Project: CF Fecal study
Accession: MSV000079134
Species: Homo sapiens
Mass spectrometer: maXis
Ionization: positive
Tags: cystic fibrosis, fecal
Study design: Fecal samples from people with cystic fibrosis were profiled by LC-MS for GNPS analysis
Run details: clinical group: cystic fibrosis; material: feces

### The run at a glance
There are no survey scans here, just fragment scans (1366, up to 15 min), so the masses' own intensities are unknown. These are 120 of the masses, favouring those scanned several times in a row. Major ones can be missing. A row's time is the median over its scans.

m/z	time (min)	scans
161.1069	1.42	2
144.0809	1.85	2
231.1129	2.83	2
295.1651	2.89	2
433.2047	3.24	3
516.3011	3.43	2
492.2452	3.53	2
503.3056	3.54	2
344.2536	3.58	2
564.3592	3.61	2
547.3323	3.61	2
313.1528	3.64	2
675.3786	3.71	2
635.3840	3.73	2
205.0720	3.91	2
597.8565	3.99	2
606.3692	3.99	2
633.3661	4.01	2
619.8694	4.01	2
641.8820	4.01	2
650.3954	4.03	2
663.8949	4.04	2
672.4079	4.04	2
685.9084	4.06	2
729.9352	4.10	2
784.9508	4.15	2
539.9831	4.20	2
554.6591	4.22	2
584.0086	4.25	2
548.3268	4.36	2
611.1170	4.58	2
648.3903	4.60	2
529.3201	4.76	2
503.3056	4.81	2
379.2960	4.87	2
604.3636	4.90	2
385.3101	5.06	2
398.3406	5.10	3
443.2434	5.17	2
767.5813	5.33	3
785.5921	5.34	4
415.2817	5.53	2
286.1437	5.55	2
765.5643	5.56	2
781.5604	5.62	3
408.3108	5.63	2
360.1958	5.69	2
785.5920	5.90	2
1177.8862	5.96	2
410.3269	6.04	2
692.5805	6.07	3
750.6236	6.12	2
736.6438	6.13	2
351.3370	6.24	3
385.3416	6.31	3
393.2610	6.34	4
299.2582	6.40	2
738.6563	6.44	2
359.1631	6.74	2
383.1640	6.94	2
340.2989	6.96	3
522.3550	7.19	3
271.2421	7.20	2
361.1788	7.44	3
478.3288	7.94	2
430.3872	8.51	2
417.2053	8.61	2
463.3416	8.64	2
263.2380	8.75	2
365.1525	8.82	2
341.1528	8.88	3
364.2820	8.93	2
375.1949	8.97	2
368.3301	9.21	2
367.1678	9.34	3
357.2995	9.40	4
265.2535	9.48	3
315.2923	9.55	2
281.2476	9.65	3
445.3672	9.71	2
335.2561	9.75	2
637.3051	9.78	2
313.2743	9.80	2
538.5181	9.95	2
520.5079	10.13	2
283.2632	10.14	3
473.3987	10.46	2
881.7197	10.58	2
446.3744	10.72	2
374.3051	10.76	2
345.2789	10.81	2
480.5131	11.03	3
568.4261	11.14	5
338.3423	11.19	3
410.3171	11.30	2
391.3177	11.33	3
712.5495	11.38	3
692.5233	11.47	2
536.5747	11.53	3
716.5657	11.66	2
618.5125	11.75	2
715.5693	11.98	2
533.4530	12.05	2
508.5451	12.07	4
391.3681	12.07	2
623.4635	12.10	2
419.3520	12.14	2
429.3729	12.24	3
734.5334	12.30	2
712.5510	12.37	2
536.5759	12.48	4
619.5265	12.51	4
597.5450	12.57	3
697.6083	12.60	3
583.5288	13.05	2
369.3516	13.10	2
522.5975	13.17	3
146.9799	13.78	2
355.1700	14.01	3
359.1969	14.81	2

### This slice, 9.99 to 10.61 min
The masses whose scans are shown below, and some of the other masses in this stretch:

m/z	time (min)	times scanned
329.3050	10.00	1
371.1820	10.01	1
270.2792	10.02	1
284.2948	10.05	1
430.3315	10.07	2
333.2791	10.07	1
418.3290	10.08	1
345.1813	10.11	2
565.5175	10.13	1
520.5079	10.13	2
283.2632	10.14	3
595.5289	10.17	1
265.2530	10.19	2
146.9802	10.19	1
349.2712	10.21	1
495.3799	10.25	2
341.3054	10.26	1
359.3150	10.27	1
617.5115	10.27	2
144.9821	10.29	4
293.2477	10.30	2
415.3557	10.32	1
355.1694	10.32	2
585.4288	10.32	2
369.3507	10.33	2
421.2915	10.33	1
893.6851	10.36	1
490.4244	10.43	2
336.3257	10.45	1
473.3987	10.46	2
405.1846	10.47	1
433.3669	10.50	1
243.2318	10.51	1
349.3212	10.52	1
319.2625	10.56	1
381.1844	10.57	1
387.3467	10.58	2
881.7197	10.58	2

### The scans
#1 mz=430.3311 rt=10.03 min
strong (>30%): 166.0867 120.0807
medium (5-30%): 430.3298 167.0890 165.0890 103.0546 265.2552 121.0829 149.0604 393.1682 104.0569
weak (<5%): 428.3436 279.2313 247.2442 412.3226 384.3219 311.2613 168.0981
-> Tentatively the lipid FA 18:1 amide of phenylalanine (C27H43NO3, [M+H]+). Confidence 0.52.
Annotated peaks:
  m/z 103.0546 C8H7+
  m/z 120.0807 C8H10N+
  m/z 149.0604 C9H9O2+
  m/z 166.0867 C9H12NO2+
  m/z 279.2313 C18H31O2+
  m/z 430.3298 C27H44NO3+ (precursor)

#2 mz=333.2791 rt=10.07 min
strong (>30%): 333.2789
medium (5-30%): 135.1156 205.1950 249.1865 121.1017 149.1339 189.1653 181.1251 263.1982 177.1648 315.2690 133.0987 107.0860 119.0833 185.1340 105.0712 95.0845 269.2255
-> The ion is C22H37O2+.

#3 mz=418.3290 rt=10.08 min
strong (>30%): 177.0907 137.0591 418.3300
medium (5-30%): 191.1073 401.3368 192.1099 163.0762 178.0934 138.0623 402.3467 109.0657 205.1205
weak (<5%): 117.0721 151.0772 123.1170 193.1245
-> Ion formula probably C26H44NO3+. A better scan would help confirm this. Confidence 0.86.
Annotated peaks:
  m/z 109.0657 C7H9O+
  m/z 137.0591 C8H9O2+
  m/z 163.0762 C10H11O2+
  m/z 177.0907 C11H13O2+
  m/z 191.1073 C12H15O2+
  m/z 418.3300 C26H44NO3+ (precursor)

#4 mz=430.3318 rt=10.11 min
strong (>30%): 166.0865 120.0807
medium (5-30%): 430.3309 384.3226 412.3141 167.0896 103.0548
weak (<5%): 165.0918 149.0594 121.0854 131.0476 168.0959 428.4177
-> Tentatively the lipid FA 18:1 amide of phenylalanine (C27H43NO3, [M+H]+). Confidence 0.52.
Annotated peaks:
  m/z 103.0548 C8H7+
  m/z 120.0807 C8H10N+
  m/z 165.0918 C10H13O2+
  m/z 166.0865 C9H12NO2+
  m/z 430.3309 C27H44NO3+ (precursor)

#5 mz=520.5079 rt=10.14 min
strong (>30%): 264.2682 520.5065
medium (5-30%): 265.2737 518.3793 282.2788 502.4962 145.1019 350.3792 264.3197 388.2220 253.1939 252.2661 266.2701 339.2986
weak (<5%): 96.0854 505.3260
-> [M+H-H2O]+ of Cer 18:1;O2/16:0, C34H67NO3 (rule-based lipid annotation).
Annotated peaks:
  m/z 145.1019 C11H13+
  m/z 264.2682 C18H34N+
  m/z 282.2788 C18H36NO+
  m/z 350.3792 C24H48N+
  m/z 502.4962 C34H64NO+
  m/z 520.5065 C34H66NO2+ (precursor)

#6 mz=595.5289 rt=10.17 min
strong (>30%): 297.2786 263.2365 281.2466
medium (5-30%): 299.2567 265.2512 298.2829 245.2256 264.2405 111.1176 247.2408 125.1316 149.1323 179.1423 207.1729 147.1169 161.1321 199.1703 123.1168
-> The ion is C37H71O5+. Confidence 0.96.
Annotated peaks:
  m/z 111.1176 C8H15+
  m/z 123.1168 C9H15+
  m/z 125.1316 C9H17+
  m/z 147.1169 C11H15+
  m/z 149.1323 C11H17+
  m/z 161.1321 C12H17+
  m/z 179.1423 C12H19O+
  m/z 207.1729 C14H23O+
  m/z 245.2256 C18H29+
  m/z 247.2408 C18H31+
  m/z 263.2365 C18H31O+
  m/z 265.2512 C18H33O+
  m/z 281.2466 C18H33O2+
  m/z 297.2786 C19H37O2+
  m/z 299.2567 C18H35O3+

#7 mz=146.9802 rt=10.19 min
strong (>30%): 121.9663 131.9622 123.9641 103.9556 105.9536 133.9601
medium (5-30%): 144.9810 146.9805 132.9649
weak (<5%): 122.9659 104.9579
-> Likely inorganic or metal-containing ion. Confidence 0.80.

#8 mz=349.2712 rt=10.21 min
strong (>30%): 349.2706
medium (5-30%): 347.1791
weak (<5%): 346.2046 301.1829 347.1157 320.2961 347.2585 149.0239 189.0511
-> The ion is C20H38NaO3+. This ion alone may not settle the call.

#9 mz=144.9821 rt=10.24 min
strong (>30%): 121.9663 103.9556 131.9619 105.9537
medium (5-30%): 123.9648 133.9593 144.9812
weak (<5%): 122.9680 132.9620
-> Likely inorganic or metal-containing ion. Confidence 0.80.

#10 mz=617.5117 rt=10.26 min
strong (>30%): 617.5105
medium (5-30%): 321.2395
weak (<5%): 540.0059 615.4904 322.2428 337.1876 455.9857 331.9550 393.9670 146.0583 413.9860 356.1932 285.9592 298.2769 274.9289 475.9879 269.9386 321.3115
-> Ion formula probably C37H70NaO5+. A better scan would help confirm this.

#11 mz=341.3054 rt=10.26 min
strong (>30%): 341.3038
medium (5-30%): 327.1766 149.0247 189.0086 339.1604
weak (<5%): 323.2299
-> Ion formula probably C21H41O3+. A better scan would help confirm this.

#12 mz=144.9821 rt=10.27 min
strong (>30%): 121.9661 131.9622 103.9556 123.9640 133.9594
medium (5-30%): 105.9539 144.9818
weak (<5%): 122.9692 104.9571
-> Likely inorganic or metal-containing ion. Confidence 0.80.

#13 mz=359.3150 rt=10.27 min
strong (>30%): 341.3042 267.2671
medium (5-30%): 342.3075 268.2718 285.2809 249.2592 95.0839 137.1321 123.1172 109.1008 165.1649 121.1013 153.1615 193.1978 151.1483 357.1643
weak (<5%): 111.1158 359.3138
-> Likely the lipid MG 18:0 (C21H42O4, [M+H]+). Confidence 0.74.
Annotated peaks:
  m/z 109.1008 C8H13+
  m/z 111.1158 C8H15+
  m/z 121.1013 C9H13+
  m/z 123.1172 C9H15+
  m/z 137.1321 C10H17+
  m/z 151.1483 C11H19+
  m/z 267.2671 C18H35O+
  m/z 341.3042 C21H41O3+
  m/z 359.3138 C21H43O4+ (precursor)

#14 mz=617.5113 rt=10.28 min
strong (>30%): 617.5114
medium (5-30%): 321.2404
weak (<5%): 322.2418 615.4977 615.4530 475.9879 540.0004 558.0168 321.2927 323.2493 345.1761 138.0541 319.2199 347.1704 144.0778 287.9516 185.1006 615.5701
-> Ion formula probably C37H70NaO5+. Confidence 0.73.

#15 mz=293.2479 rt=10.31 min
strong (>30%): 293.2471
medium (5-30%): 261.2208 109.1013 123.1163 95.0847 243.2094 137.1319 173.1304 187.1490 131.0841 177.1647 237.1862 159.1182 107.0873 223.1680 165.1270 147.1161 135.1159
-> Tentatively the lipid FA 18:3 methyl ester (C19H32O2, [M+H]+). Confidence 0.66.
Annotated peaks:
  m/z 95.0847 C7H11+
  m/z 109.1013 C8H13+
  m/z 123.1163 C9H15+
  m/z 135.1159 C10H15+
  m/z 137.1319 C10H17+
  m/z 147.1161 C11H15+
  m/z 165.1270 C11H17O+
  m/z 177.1647 C13H21+
  m/z 223.1680 C14H23O2+
  m/z 237.1862 C15H25O2+
  m/z 243.2094 C18H27+
  m/z 261.2208 C18H29O+
  m/z 293.2471 C19H33O2+ (precursor)

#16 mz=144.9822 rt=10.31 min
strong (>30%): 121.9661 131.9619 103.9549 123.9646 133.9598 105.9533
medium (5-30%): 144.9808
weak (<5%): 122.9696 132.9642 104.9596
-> Likely inorganic or metal-containing ion. Confidence 0.80.

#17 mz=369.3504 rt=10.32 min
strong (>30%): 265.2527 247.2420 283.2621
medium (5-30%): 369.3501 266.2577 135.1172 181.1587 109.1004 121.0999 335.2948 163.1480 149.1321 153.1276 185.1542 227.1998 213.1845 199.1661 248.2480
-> Ion formula probably C27H45+. The call may need more than this one scan. Much of the strong signal is not assigned to this ion.

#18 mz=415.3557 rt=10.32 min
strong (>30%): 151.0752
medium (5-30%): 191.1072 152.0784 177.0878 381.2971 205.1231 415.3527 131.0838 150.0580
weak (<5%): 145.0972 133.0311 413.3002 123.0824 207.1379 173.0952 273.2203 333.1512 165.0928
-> Ion formula probably C28H47O2+. A better scan would help confirm this. Confidence 0.72.
Candidates for C28H46O2 [M+H]+, with the chance of each:
  CC(C)=CCCC(C)CCCC(C)CCCC1(C)CCc2cc(O)c(C)c(C)c2O1 (0.08)
  CC(=CCCC(C)CCCC1(C)CCc2cc(O)c(C)c(C)c2O1)CCCC(C)C (0.07)
  CC(=CCCC1(C)CCc2cc(O)c(C)c(C)c2O1)CCCC(C)CCCC(C)C (0.07)
  CC(=CCCC(C)CCCC1(C)CCc2c(C)c(O)cc(C)c2O1)CCCC(C)C (0.04)
  CC(=CCC1=C(C)C(=O)C(C)=CC1=O)CCCC(C)CCCC(C)CCCC(C)C (0.03)
  none of these (0.71)
Annotated peaks:
  m/z 151.0752 C9H11O2+
  m/z 191.1072 C12H15O2+
  m/z 205.1231 C13H17O2+
  m/z 415.3527 C28H47O2+ (precursor)

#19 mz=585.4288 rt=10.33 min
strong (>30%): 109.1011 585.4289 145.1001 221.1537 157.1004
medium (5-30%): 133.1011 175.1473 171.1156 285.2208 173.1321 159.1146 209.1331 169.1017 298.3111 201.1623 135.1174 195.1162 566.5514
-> Ion C40H57O3+, likely [M+H]+ of C40H56O3; structure open. Confidence 0.78.
Candidates for C40H56O3 [M+H]+, with the chance of each:
  Antheraxanthin, CC(C=CC=C(C)C=CC1=C(C)CC(O)CC1(C)C)=CC=CC=C(C)C=CC=C(C)C=CC12OC1(C)CC(O)CC2(C)C (0.24)
  capsanthin, CC(C=CC=C(C)C=CC(=O)C1(C)CC(O)CC1(C)C)=CC=CC=C(C)C=CC=C(C)C=CC1=C(C)CC(O)CC1(C)C (0.21)
  CC(=O)CCCC(C)(C)C(=O)C=CC(C)=CC=CC(C)=CC=CC=C(C)C=CC=C(C)C=CC12OC1(C)CCCC2(C)C (0.04)
  none of these (0.51)
Annotated peaks:
  m/z 109.1011 C8H13+
  m/z 133.1011 C10H13+
  m/z 135.1174 C10H15+
  m/z 145.1001 C11H13+
  m/z 157.1004 C12H13+
  m/z 169.1017 C13H13+
  m/z 173.1321 C13H17+
  m/z 175.1473 C13H19+
  m/z 195.1162 C15H15+
  m/z 209.1331 C16H17+
  m/z 221.1537 C14H21O2+
  m/z 285.2208 C20H29O+
  m/z 585.4289 C40H57O3+ (precursor)

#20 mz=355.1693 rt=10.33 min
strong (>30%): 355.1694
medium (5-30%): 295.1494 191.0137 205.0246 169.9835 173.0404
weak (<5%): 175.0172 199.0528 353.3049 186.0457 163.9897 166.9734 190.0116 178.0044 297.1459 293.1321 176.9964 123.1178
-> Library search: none. No formula scored well. Mass differences fit C2H4O2 to 295.1494.

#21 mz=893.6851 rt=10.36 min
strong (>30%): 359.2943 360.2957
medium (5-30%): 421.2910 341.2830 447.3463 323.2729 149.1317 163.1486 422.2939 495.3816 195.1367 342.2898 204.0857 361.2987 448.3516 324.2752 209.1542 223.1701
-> Ion formula probably C56H93O8+. Confidence 0.58.
Candidates for C28H46O4 [2M+H]+, with the chance of each:
  C=COCCOC1CC2C(CCC3CCCCC32C)C2CCC(C(C)CCC(=O)O)C12C (0.18)
  CC(C)C(=O)OC1CCC2(C)C(CCC3C2CCC2(C)C(C(C)CCC(=O)O)CCC32)C1 (0.07)
  none of these (0.75)
Annotated peaks:
  m/z 149.1317 C11H17+
  m/z 163.1486 C12H19+
  m/z 195.1367 C12H19O2+
  m/z 209.1542 C13H21O2+
  m/z 223.1701 C14H23O2+
  m/z 323.2729 C24H35+
  m/z 341.2830 C24H37O+
  m/z 359.2943 C24H39O2+
  m/z 421.2910 C32H37+
  m/z 422.2939 C32H38+•
  m/z 447.3463 C28H47O4+
  m/z 495.3816 C33H51O3+

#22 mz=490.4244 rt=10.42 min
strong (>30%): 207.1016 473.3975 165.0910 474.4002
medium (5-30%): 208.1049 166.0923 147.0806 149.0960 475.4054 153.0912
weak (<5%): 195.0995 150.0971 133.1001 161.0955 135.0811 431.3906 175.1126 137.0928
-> [M+NH4]+ of C31H52O3; probably alpha-TOCHOPHERYL ACETATE, CC(=O)Oc1c(C)c(C)c2c(c1C)CCC(C)(CCCC(C)CCCC(C)CCCC(C)C)O2 or a near isomer. Confidence 0.79.
Annotated peaks:
  m/z 147.0806 C10H11O+
  m/z 149.0960 C10H13O+
  m/z 153.0912 C9H13O2+
  m/z 165.0910 C10H13O2+
  m/z 207.1016 C12H15O3+
  m/z 473.3975 C31H53O3+

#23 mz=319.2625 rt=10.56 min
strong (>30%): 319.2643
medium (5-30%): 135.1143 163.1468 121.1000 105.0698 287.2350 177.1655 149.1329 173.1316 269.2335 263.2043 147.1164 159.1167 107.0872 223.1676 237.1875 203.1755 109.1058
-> Ion formula probably C21H35O2+.

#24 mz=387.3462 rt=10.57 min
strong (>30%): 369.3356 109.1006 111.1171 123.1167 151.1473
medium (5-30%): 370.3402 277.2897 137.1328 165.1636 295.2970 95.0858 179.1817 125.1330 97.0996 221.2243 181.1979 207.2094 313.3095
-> Tentatively the lipid MG 20:0 (C23H46O4, [M+H]+). Confidence 0.59.
Annotated peaks:
  m/z 95.0858 C7H11+
  m/z 109.1006 C8H13+
  m/z 111.1171 C8H15+
  m/z 123.1167 C9H15+
  m/z 125.1330 C9H17+
  m/z 137.1328 C10H17+
  m/z 151.1473 C11H19+
  m/z 165.1636 C12H21+
  m/z 207.2094 C15H27+
  m/z 277.2897 C20H37+
  m/z 313.3095 C20H41O2+
  m/z 369.3356 C23H45O3+

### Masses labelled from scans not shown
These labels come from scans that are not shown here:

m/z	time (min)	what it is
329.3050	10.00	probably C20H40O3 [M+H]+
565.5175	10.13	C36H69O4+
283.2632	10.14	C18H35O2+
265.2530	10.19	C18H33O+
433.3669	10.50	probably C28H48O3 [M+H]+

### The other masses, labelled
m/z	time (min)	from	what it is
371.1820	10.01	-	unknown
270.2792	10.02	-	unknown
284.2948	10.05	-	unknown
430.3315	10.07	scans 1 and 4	tentatively FA 18:1 amide of phenylalanine, C27H43NO3 [M+H]+
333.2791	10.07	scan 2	probably C22H37O2+
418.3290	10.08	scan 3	tentatively C26H44NO3+
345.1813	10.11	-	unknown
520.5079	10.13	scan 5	Cer 18:1;O2/16:0, C34H67NO3 [M+H-H2O]+
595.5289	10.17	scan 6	C37H71O5+
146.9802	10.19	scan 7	probably an inorganic or metal-containing ion
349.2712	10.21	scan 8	probably C20H38NaO3+
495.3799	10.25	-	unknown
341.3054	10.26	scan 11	tentatively C21H41O3+
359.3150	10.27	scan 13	likely MG 18:0, C21H42O4 [M+H]+
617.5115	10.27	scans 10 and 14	tentatively C37H70NaO5+
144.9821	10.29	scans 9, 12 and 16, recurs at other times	probably an inorganic or metal-containing ion (perhaps background, or a peak's tail)
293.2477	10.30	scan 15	tentatively FA 18:3 methyl ester, C19H32O2 [M+H]+
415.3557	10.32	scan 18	tentatively C28H47O2+
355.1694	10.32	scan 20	unknown
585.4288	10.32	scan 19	probably C40H56O3 [M+H]+
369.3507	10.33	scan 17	tentatively C27H45+ (the spectrum may be mixed)
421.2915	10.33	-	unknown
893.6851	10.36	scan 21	tentatively C56H93O8+
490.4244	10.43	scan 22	likely alpha-TOCHOPHERYL ACETATE or an isomer, C31H52O3 [M+NH4]+
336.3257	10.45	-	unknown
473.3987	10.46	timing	probably [M+H]+ of the molecule that gives 490.4244 (likely alpha-TOCHOPHERYL ACETATE or an isomer)
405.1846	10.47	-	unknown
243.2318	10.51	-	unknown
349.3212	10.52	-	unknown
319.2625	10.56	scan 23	tentatively C21H35O2+
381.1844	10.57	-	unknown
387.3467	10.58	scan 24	tentatively MG 20:0, C23H46O4 [M+H]+
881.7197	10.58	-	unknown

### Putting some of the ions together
- At 10.43 min, 2 masses probably come from one molecule, likely alpha-TOCHOPHERYL ACETATE or an isomer (C31H52O3): 490.4244 [M+NH4]+ and 473.3987 [M+H]+.